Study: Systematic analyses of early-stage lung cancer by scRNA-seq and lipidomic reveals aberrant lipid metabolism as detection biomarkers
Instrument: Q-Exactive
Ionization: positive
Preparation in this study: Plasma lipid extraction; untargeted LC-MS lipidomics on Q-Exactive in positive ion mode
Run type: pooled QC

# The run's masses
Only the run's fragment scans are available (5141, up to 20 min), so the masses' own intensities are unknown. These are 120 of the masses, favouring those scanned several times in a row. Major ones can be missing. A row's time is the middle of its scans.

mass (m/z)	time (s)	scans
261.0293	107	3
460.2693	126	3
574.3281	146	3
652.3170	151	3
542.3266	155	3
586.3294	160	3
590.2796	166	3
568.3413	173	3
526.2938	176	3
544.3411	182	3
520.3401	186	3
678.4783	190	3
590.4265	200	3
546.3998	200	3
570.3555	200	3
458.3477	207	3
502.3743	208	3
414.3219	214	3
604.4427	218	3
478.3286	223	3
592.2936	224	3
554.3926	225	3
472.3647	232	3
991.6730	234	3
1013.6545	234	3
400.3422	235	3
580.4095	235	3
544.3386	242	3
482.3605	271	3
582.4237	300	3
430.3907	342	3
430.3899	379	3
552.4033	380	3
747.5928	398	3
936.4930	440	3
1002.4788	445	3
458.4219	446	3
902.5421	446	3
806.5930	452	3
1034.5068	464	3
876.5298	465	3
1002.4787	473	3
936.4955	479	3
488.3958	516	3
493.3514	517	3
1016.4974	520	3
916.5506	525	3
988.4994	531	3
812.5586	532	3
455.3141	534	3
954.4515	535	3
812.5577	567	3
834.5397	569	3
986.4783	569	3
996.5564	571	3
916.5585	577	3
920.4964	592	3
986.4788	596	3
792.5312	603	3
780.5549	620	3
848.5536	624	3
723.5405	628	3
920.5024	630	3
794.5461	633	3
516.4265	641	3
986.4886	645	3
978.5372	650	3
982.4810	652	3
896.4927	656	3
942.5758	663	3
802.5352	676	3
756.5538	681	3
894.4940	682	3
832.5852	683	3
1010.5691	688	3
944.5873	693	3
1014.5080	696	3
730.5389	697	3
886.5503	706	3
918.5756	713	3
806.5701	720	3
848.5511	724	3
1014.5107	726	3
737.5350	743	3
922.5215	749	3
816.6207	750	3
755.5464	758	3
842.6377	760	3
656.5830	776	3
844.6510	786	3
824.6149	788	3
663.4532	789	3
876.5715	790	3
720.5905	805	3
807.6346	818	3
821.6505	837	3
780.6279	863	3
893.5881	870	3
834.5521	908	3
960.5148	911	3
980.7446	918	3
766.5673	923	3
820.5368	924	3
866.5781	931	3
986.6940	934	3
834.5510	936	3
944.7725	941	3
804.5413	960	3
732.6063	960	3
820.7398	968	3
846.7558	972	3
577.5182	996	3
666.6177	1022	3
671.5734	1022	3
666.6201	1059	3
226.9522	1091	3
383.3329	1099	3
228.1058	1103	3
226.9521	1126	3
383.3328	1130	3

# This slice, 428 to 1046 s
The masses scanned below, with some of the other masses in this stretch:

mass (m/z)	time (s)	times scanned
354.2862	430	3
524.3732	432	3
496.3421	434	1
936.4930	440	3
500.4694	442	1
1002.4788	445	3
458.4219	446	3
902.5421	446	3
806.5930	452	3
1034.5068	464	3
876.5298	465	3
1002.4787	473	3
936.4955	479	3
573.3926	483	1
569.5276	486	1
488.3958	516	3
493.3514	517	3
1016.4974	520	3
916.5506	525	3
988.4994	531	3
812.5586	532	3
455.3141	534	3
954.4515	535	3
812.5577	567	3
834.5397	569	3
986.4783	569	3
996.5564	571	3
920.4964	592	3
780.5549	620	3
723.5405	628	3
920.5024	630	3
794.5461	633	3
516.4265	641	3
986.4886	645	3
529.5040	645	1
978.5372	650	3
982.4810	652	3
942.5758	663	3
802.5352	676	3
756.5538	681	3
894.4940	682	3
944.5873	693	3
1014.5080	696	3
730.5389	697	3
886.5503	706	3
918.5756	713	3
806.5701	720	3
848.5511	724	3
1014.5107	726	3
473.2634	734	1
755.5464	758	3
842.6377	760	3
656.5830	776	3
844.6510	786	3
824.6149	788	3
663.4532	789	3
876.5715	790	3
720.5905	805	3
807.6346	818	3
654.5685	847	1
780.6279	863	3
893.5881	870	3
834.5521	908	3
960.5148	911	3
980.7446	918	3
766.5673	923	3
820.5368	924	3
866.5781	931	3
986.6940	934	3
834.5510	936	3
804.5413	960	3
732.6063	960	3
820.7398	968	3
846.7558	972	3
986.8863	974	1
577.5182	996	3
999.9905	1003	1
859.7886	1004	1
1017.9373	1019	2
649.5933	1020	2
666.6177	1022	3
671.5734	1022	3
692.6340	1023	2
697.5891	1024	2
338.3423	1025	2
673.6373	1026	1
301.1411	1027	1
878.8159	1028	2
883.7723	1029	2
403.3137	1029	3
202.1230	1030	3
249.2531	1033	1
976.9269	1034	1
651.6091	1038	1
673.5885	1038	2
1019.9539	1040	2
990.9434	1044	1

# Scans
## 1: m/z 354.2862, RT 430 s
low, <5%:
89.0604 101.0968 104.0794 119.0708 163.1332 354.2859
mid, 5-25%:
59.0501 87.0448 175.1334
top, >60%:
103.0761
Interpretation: Likely formula C17H36O6 ([M+NH4]+, ion C17H40NO6+). (p = 0.95).
Ranked candidates for C17H36O6 [M+NH4]+:
- CCCCOCCOCCOCOCCOCCOCCCC: 0.42
- something else: 0.58
Peak formulas, by exact mass:
- 59.0501: C3H7O+
- 87.0448: C4H7O2+
- 103.0761: C5H11O2+
- 175.1334: C9H19O3+
- 354.2859: precursor

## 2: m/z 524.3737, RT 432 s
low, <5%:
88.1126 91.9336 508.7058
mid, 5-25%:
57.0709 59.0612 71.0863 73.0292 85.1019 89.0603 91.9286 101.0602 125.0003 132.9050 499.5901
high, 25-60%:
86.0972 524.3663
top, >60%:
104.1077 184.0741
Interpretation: Level 3: LPC 18:0 | C26H54NO7P | [M+H]+.
Peak formulas, by exact mass:
- 57.0709: C4H9+
- 71.0863: C5H11+
- 73.0292: C3H5O2+
- 85.1019: C6H13+
- 86.0972: C5H12N+
- 88.1126: C5H14N+
- 101.0602: C5H9O2+
- 104.1077: C5H14NO+
- 125.0003: C2H6O4P+

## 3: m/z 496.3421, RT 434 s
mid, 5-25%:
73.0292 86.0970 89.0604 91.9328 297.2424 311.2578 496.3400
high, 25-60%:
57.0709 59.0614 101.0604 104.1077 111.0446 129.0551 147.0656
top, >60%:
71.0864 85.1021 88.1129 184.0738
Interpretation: [M+H]+ of LPC 16:0, C24H50NO7P (rule-based lipid annotation). The spectrum gives chain length, not branching or attachment site.
Peak formulas, by exact mass:
- 57.0709: C4H9+
- 71.0864: C5H11+
- 73.0292: C3H5O2+
- 85.1021: C6H13+
- 86.0970: C5H12N+
- 88.1129: C5H14N+
- 101.0604: C5H9O2+
- 104.1077: C5H14NO+
- 111.0446: C6H7O2+
- 129.0551: C6H9O3+
- 147.0656: C6H11O4+
- 297.2424: C18H33O3+
- 311.2578: C19H35O3+
- 496.3400: precursor

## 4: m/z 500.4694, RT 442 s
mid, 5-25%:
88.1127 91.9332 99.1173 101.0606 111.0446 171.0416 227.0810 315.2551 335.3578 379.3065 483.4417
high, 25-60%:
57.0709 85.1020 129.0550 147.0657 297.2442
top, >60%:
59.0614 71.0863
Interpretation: Likely formula C30H58O4 ([M+NH4]+, ion C30H62NO4+). (p = 0.91). Class: Fatty Acyls.
Ranked candidates for C30H58O4 [M+NH4]+:
- bis(10-methylundecyl) hexanedioate, CC(C)CCCCCCCCCOC(=O)CCCCC(=O)OCCCCCCCCCC(C)C: 0.13
- didodecyl hexanedioate, CCCCCCCCCCCCOC(=O)CCCCC(=O)OCCCCCCCCCCCC: 0.10
- bis(2-butyloctyl) hexanedioate, CCCCCCC(CCCC)COC(=O)CCCCC(=O)OCC(CCCC)CCCCCC: 0.04
- bis(2-ethyldecyl) hexanedioate, CCCCCCCCC(CC)COC(=O)CCCCC(=O)OCC(CC)CCCCCCCC: 0.03
- something else: 0.70
Peak formulas, by exact mass:
- 57.0709: C4H9+
- 71.0863: C5H11+
- 85.1020: C6H13+
- 99.1173: C7H15+
- 101.0606: C5H9O2+
- 111.0446: C6H7O2+
- 129.0550: C6H9O3+
- 147.0657: C6H11O4+
- 315.2551: C18H35O4+
- 483.4417: C30H59O4+ (loss of NH3)

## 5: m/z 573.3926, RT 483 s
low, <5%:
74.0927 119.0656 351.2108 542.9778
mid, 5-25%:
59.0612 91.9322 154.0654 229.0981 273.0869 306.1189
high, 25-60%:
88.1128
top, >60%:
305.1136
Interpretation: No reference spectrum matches. Formula: undetermined. By mass alone: 88.1128 C5H14N+, 59.0612 C2H7N2+.

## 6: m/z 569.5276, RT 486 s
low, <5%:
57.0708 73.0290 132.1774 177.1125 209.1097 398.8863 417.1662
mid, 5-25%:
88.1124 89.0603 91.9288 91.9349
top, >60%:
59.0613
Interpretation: Ion formula probably C34H69N2O4+. Another ion of the same compound would help confirm this. (p = 0.84).
Peak formulas, by exact mass:
- 59.0613: C2H7N2+
- 88.1124: C5H14N+

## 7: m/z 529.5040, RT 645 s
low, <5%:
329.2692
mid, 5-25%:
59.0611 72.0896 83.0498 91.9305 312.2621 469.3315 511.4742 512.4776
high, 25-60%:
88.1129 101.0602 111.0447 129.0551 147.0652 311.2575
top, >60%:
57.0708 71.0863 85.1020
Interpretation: The ion is C32H66NO4+. (p = 0.96) Class: Fatty Acyls. The selected precursor is its M+1 isotope peak.

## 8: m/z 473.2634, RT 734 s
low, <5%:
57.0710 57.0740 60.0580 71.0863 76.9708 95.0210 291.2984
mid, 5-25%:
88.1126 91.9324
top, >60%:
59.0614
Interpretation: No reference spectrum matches. Formula: undetermined. By mass alone: 88.1126 C5H14N+, 59.0614 C2H7N2+.

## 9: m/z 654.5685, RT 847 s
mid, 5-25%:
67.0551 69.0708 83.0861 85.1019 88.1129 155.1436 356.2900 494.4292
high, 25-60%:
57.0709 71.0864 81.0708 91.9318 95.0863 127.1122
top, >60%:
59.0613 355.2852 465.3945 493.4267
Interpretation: The ion is C39H76NO6+. (p = 1.00). Class: Glycerolipids.
Peak formulas, by exact mass:
- 57.0709: C4H9+
- 67.0551: C5H7+
- 69.0708: C5H9+
- 71.0864: C5H11+
- 81.0708: C6H9+
- 83.0861: C6H11+
- 85.1019: C6H13+
- 95.0863: C7H11+
- 127.1122: C8H15O+
- 155.1436: C10H19O+
- 355.2852: C21H39O4+
- 465.3945: C29H53O4+
- 493.4267: C31H57O4+

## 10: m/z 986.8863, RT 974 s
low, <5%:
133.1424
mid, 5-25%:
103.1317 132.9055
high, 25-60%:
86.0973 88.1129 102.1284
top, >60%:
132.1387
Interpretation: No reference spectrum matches. Formula: undetermined. By mass alone: 132.1387 C7H18NO+, 102.1284 C6H16N+, 88.1129 C5H14N+, 86.0973 C5H12N+.

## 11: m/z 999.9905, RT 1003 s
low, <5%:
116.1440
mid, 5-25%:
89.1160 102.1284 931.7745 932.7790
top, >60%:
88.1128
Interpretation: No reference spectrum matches. Formula: undetermined. By mass alone: 102.1284 C6H16N+, 88.1128 C5H14N+.

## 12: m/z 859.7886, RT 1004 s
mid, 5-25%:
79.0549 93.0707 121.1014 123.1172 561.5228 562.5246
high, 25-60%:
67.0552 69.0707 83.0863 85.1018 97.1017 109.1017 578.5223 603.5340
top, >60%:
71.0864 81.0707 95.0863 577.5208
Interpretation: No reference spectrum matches. Formula: undetermined. By mass alone: 109.1017 C8H13+, 97.1017 C7H13+, 95.0863 C7H11+, 93.0707 C7H9+, 85.1018 C6H13+, 83.0863 C6H11+, 81.0707 C6H9+, 79.0549 C6H7+, 71.0864 C5H11+, 69.0707 C5H9+, 67.0552 C5H7+.

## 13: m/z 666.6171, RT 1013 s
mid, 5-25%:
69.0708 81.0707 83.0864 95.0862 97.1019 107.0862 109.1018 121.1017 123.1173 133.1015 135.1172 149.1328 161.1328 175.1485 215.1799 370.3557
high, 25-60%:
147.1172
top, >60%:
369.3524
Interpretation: cholesteryl ester; CE 18:2; C45H76O2; [M+NH4]+. Double-bond position and branching are not determined.
Peak formulas, by exact mass:
- 69.0708: C5H9+
- 81.0707: C6H9+
- 83.0864: C6H11+
- 95.0862: C7H11+
- 97.1019: C7H13+
- 107.0862: C8H11+
- 109.1018: C8H13+
- 121.1017: C9H13+
- 123.1173: C9H15+
- 133.1015: C10H13+
- 135.1172: C10H15+
- 147.1172: C11H15+
- 149.1328: C11H17+
- 161.1328: C12H17+
- 175.1485: C13H19+
- 215.1799: C16H23+
- 369.3524: C27H45+

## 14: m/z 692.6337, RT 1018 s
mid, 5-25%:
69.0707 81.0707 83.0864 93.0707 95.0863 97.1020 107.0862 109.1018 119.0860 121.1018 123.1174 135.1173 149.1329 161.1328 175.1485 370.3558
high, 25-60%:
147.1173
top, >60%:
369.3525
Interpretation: Lipid: CE 20:3 (C47H78O2, [M+NH4]+). The chain is known only by its carbons and double bonds.
Peak formulas, by exact mass:
- 69.0707: C5H9+
- 81.0707: C6H9+
- 83.0864: C6H11+
- 93.0707: C7H9+
- 95.0863: C7H11+
- 97.1020: C7H13+
- 107.0862: C8H11+
- 109.1018: C8H13+
- 119.0860: C9H11+
- 121.1018: C9H13+
- 123.1174: C9H15+
- 135.1173: C10H15+
- 147.1173: C11H15+
- 149.1329: C11H17+
- 161.1328: C12H17+
- 175.1485: C13H19+
- 369.3525: C27H45+

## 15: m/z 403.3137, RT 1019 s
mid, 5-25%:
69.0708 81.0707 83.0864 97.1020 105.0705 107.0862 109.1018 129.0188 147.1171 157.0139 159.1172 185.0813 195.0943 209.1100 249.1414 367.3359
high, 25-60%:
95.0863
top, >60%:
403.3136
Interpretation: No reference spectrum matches. Formula: undetermined. By mass alone: 109.1018 C8H13+, 107.0862 C8H11+, 105.0705 C8H9+, 97.1020 C7H13+, 95.0863 C7H11+, 83.0864 C6H11+, 81.0707 C6H9+, 69.0708 C5H9+.

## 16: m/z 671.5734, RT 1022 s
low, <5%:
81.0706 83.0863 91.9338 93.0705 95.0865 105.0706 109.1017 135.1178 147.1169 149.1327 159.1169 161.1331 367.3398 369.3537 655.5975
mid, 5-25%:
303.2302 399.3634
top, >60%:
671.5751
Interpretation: Comes out with scan 13, and together they fit one molecule, C45H76O2, as [M+NH4]+ there and [M+Na]+ here. That would make the ion C45H76NaO2+.
Peak formulas, by exact mass:
- 81.0706: C6H9+
- 83.0863: C6H11+
- 93.0705: C7H9+
- 95.0865: C7H11+
- 105.0706: C8H9+
- 109.1017: C8H13+
- 135.1178: C10H15+
- 147.1169: C11H15+
- 149.1327: C11H17+
- 159.1169: C12H15+
- 161.1331: C12H17+
- 303.2302: C18H32NaO2+
- 367.3398: C27H43+
- 671.5751: precursor

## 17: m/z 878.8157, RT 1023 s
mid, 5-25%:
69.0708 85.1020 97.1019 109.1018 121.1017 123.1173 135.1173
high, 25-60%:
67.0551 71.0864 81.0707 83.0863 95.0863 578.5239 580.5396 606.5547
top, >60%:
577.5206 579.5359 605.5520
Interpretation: The ion is C55H108NO6+. (p = 0.99). Class: Glycerolipids.
Peak formulas, by exact mass:
- 67.0551: C5H7+
- 69.0708: C5H9+
- 71.0864: C5H11+
- 81.0707: C6H9+
- 83.0863: C6H11+
- 85.1020: C6H13+
- 95.0863: C7H11+
- 97.1019: C7H13+
- 109.1018: C8H13+
- 121.1017: C9H13+
- 123.1173: C9H15+
- 135.1173: C10H15+
- 577.5206: C37H69O4+
- 579.5359: C37H71O4+
- 605.5520: C39H73O4+

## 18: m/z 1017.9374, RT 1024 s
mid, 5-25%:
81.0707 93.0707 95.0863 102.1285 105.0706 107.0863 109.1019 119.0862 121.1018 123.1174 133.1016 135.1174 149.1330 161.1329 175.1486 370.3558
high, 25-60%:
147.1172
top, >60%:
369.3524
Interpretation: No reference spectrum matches. Formula: undetermined. By mass alone: 123.1174 C9H15+, 121.1018 C9H13+, 119.0862 C9H11+, 109.1019 C8H13+, 107.0863 C8H11+, 105.0706 C8H9+, 102.1285 C6H16N+, 95.0863 C7H11+, 93.0707 C7H9+, 81.0707 C6H9+.

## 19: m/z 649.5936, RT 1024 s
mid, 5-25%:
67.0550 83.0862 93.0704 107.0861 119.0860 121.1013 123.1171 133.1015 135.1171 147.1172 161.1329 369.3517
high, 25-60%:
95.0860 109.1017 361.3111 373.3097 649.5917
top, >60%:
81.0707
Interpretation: Elutes with scan 13, and the two masses fit one molecule, C45H76O2, as [M+NH4]+ there and [M+H]+ here. Tentatively the lipid CE 18:2 (C45H76O2, [M+H]+). (p = 0.53).
Peak formulas, by exact mass:
- 67.0550: C5H7+
- 81.0707: C6H9+
- 83.0862: C6H11+
- 93.0704: C7H9+
- 95.0860: C7H11+
- 107.0861: C8H11+
- 109.1017: C8H13+
- 119.0860: C9H11+
- 121.1013: C9H13+
- 123.1171: C9H15+
- 133.1015: C10H13+
- 135.1171: C10H15+
- 147.1172: C11H15+
- 161.1329: C12H17+
- 361.3111: C24H41O2+
- 369.3517: C27H45+
- 373.3097: C25H41O2+
- 649.5917: precursor

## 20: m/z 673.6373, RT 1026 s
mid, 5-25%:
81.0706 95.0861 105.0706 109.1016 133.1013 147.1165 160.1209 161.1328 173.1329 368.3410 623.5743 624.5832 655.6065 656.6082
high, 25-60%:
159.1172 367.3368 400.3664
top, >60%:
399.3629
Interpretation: Likely formula C44H78O3 ([M+NH4]+, ion C44H82NO3+). The selected precursor is its M+1 isotope peak. (p = 0.78)

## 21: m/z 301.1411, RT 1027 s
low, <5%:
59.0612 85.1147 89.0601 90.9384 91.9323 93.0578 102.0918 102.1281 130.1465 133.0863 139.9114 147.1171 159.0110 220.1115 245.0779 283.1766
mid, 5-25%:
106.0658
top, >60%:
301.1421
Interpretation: Ion formula probably C16H22NaO4+. This scan alone may not settle the call.

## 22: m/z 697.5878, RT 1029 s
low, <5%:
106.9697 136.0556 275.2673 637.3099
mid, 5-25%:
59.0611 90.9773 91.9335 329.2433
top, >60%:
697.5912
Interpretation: Appears at about the same time as scan 14, and together they fit one molecule, C47H78O2, as [M+NH4]+ there and [M+Na]+ here. The ion is then C47H78NaO2+.

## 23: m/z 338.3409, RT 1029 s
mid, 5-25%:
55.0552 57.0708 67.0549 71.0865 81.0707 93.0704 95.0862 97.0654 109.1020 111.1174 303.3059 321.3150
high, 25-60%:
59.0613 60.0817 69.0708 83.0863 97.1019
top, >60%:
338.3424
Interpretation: Likely formula C22H43NO ([M+H]+, ion C22H44NO+). (p = 0.81).
Peak formulas, by exact mass:
- 55.0552: C4H7+
- 57.0708: C4H9+
- 60.0817: C3H10N+
- 67.0549: C5H7+
- 69.0708: C5H9+
- 71.0865: C5H11+
- 81.0707: C6H9+
- 83.0863: C6H11+
- 93.0704: C7H9+
- 95.0862: C7H11+
- 97.0654: C6H9O+
- 97.1019: C7H13+
- 109.1020: C8H13+
- 111.1174: C8H15+
- 303.3059: C22H39+ (loss of H2O + NH3)
- 321.3150: C22H41O+ (loss of NH3)
- 338.3424: precursor

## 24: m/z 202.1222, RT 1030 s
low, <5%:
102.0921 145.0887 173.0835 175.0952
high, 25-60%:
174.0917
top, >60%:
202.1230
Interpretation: [M+H]+ of C13H15NO; best candidate, uncertain: 6-ethoxy-2,4-dimethylquinoline, CCOc1ccc2nc(C)cc(C)c2c1. (p = 0.67).
Ranked candidates for C13H15NO [M+H]+:
- 6-ethoxy-2,4-dimethylquinoline, CCOc1ccc2nc(C)cc(C)c2c1: 0.67
- something else: 0.33
Peak formulas, by exact mass:
- 174.0917: C11H12NO+ (loss of C2H4)
- 202.1230: precursor

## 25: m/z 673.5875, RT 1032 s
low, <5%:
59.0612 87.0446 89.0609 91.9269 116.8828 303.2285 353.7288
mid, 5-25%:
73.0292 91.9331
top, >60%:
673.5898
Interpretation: Ion formula probably C45H76NaO2+. The selected precursor is its M+2 isotope peak.

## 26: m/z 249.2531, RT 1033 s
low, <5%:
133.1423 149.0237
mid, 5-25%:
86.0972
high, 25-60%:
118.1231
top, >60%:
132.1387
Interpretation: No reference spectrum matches. Formula: undetermined. By mass alone: 132.1387 C7H18NO+, 118.1231 C6H16NO+.

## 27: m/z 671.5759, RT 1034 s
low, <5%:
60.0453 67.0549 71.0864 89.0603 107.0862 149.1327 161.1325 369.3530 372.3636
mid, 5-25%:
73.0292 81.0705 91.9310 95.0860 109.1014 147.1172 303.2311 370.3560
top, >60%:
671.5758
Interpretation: This mass peaks at the same time as that of scan 13, and together they fit one molecule, C45H76O2, as [M+NH4]+ there and [M+Na]+ here. The ion is then C45H76NaO2+.
Peak formulas, by exact mass:
- 67.0549: C5H7+
- 71.0864: C5H11+
- 73.0292: C3H5O2+
- 81.0705: C6H9+
- 95.0860: C7H11+
- 107.0862: C8H11+
- 109.1014: C8H13+
- 147.1172: C11H15+
- 149.1327: C11H17+
- 671.5758: precursor

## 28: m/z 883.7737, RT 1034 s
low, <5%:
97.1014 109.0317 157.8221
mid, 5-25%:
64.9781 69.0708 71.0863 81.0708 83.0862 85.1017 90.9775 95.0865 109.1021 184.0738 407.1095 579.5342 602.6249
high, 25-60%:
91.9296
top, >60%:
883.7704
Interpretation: The ion is C55H104NaO6+. Another ion of the same compound would help confirm this.

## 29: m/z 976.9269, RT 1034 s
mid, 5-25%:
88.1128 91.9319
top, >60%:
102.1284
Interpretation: Ion formula probably C62H122NO6+. (p = 0.82)

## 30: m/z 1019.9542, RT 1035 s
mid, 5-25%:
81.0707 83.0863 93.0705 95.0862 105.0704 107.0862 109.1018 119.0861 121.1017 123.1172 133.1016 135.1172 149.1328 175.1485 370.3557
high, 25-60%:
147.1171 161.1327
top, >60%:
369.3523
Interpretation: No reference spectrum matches. Formula: undetermined. By mass alone: 121.1017 C9H13+, 119.0861 C9H11+, 109.1018 C8H13+, 107.0862 C8H11+, 105.0704 C8H9+, 95.0862 C7H11+, 93.0705 C7H9+, 83.0863 C6H11+, 81.0707 C6H9+.

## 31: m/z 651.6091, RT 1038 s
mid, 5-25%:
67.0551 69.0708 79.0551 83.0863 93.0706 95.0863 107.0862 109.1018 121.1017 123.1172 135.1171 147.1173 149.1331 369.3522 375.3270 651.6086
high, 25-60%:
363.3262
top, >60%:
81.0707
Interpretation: Tentatively the lipid CE 18:1 (C45H78O2, [M+H]+). (p = 0.59).
Peak formulas, by exact mass:
- 67.0551: C5H7+
- 69.0708: C5H9+
- 79.0551: C6H7+
- 81.0707: C6H9+
- 83.0863: C6H11+
- 93.0706: C7H9+
- 95.0863: C7H11+
- 107.0862: C8H11+
- 109.1018: C8H13+
- 121.1017: C9H13+
- 123.1172: C9H15+
- 135.1171: C10H15+
- 147.1173: C11H15+
- 149.1331: C11H17+
- 363.3262: C24H43O2+
- 369.3522: C27H45+
- 375.3270: C25H43O2+
- 651.6086: precursor

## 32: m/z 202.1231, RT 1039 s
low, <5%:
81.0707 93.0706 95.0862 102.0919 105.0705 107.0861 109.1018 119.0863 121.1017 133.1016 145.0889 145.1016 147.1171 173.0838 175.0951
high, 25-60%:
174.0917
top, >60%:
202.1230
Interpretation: Likely formula C13H15NO ([M+H]+, ion C13H16NO+). (p = 0.84). Class: Quinolines and derivatives.
Ranked candidates for C13H15NO [M+H]+:
- 6-ethoxy-2,4-dimethylquinoline, CCOc1ccc2nc(C)cc(C)c2c1: 0.45
- something else: 0.55
Peak formulas, by exact mass:
- 81.0707: C6H9+
- 93.0706: C7H9+
- 95.0862: C7H11+
- 107.0861: C8H11+ (loss of C5H5NO)
- 109.1018: C8H13+ (loss of C5H3NO)
- 121.1017: C9H13+ (loss of C4H3NO)
- 133.1016: C10H13+ (loss of C3H3NO)
- 147.1171: C11H15+ (loss of C2HNO)
- 174.0917: C11H12NO+ (loss of C2H4)
- 202.1230: precursor

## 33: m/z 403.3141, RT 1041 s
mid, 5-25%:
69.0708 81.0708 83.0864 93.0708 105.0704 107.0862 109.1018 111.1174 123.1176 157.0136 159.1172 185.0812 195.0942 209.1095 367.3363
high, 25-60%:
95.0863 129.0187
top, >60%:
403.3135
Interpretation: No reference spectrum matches. Formula: undetermined. By mass alone: 123.1176 C9H15+, 111.1174 C8H15+, 109.1018 C8H13+, 107.0862 C8H11+, 105.0704 C8H9+, 95.0863 C7H11+, 93.0708 C7H9+, 83.0864 C6H11+, 81.0708 C6H9+, 69.0708 C5H9+.

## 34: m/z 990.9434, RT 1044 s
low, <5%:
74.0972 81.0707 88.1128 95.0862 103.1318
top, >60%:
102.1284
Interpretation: Ion formula probably C63H124NO6+. (p = 0.83)

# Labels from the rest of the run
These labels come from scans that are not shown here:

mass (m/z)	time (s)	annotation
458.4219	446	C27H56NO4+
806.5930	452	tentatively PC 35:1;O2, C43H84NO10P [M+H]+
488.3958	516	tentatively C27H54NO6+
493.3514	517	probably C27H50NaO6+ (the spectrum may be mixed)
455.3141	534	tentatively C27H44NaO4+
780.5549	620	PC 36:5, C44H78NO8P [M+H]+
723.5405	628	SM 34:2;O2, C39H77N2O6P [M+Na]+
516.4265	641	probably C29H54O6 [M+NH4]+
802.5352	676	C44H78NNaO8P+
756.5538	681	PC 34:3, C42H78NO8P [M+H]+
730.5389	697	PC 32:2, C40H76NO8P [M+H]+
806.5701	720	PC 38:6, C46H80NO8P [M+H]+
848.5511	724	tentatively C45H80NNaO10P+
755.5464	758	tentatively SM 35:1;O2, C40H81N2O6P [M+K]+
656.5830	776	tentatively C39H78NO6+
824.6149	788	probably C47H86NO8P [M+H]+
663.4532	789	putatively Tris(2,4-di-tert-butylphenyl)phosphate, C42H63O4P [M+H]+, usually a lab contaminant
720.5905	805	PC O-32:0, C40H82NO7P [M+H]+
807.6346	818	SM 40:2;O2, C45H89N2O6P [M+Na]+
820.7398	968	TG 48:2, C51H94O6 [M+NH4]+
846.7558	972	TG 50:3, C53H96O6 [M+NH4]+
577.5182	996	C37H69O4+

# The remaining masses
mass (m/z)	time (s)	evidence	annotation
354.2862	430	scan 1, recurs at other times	probably C17H36O6 [M+NH4]+ (perhaps background, or a peak's tail)
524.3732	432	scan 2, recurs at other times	LPC 18:0, C26H54NO7P [M+H]+ (perhaps background, or a peak's tail)
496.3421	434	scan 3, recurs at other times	LPC 16:0, C24H50NO7P [M+H]+ (perhaps background, or a peak's tail)
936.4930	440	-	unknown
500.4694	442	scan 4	probably C30H58O4 [M+NH4]+
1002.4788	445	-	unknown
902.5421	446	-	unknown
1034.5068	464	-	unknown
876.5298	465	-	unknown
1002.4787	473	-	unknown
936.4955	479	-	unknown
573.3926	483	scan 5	unknown
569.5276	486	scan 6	tentatively C34H69N2O4+
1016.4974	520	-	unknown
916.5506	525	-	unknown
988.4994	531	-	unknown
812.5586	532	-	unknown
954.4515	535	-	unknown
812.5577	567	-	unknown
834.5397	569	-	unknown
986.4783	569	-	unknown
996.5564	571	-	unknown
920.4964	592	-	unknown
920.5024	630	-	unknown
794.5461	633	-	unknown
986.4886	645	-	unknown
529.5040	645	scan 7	perhaps an isotope peak of C32H66NO4+
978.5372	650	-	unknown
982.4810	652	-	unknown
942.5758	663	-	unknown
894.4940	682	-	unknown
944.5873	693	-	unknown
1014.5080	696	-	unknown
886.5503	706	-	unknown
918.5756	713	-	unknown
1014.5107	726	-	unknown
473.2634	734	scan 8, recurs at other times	unknown (perhaps background, or a peak's tail)
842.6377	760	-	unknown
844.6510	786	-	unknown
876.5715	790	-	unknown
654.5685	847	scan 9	C39H76NO6+
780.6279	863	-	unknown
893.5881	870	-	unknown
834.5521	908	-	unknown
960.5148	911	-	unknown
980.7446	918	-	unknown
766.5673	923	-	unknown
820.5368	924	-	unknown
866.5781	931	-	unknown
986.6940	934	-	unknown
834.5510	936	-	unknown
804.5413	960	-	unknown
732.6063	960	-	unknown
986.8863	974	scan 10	unknown
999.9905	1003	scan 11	unknown
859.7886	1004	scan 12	unknown
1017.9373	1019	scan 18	unknown
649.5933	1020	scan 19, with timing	probably [M+H]+ of the molecule that gives 666.6177 (CE 18:2)
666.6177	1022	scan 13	CE 18:2, C45H76O2 [M+NH4]+
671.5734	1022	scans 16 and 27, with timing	probably [M+Na]+ of the molecule that gives 666.6177 (CE 18:2)
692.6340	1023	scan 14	CE 20:3, C47H78O2 [M+NH4]+
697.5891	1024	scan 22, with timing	probably [M+Na]+ of the molecule that gives 692.6340 (CE 20:3)
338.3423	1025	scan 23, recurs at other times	probably C22H43NO [M+H]+ (perhaps background, or a peak's tail)
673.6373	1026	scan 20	perhaps an isotope peak of C44H82NO3+
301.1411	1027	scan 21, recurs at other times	tentatively C16H22NaO4+ (perhaps background, or a peak's tail)
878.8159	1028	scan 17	C55H108NO6+
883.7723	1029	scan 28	probably C55H104NaO6+
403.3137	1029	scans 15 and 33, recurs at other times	unknown (perhaps background, or a peak's tail)
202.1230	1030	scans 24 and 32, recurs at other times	tentatively 6-ethoxy-2,4-dimethylquinoline, C13H15NO [M+H]+ (perhaps background, or a peak's tail)
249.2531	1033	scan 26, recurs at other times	unknown (perhaps background, or a peak's tail)
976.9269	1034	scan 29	tentatively C62H122NO6+
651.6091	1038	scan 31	tentatively CE 18:1, C45H78O2 [M+H]+
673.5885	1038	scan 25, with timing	probably [M+Na]+ of the molecule that gives 651.6091 (tentatively CE 18:1)
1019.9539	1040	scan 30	unknown
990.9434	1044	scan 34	tentatively C63H124NO6+

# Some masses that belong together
- At 1022 s, 3 masses probably come from one molecule, CE 18:2 (C45H76O2): 666.6177 [M+NH4]+, 649.5933 [M+H]+ and 671.5734 [M+Na]+.
- At 1023 s, 2 masses probably come from one molecule, CE 20:3 (C47H78O2): 692.6340 [M+NH4]+ and 697.5891 [M+Na]+.
- At 1038 s, 2 masses probably come from one molecule, tentatively CE 18:1 (C45H78O2): 651.6091 [M+H]+ and 673.5885 [M+Na]+.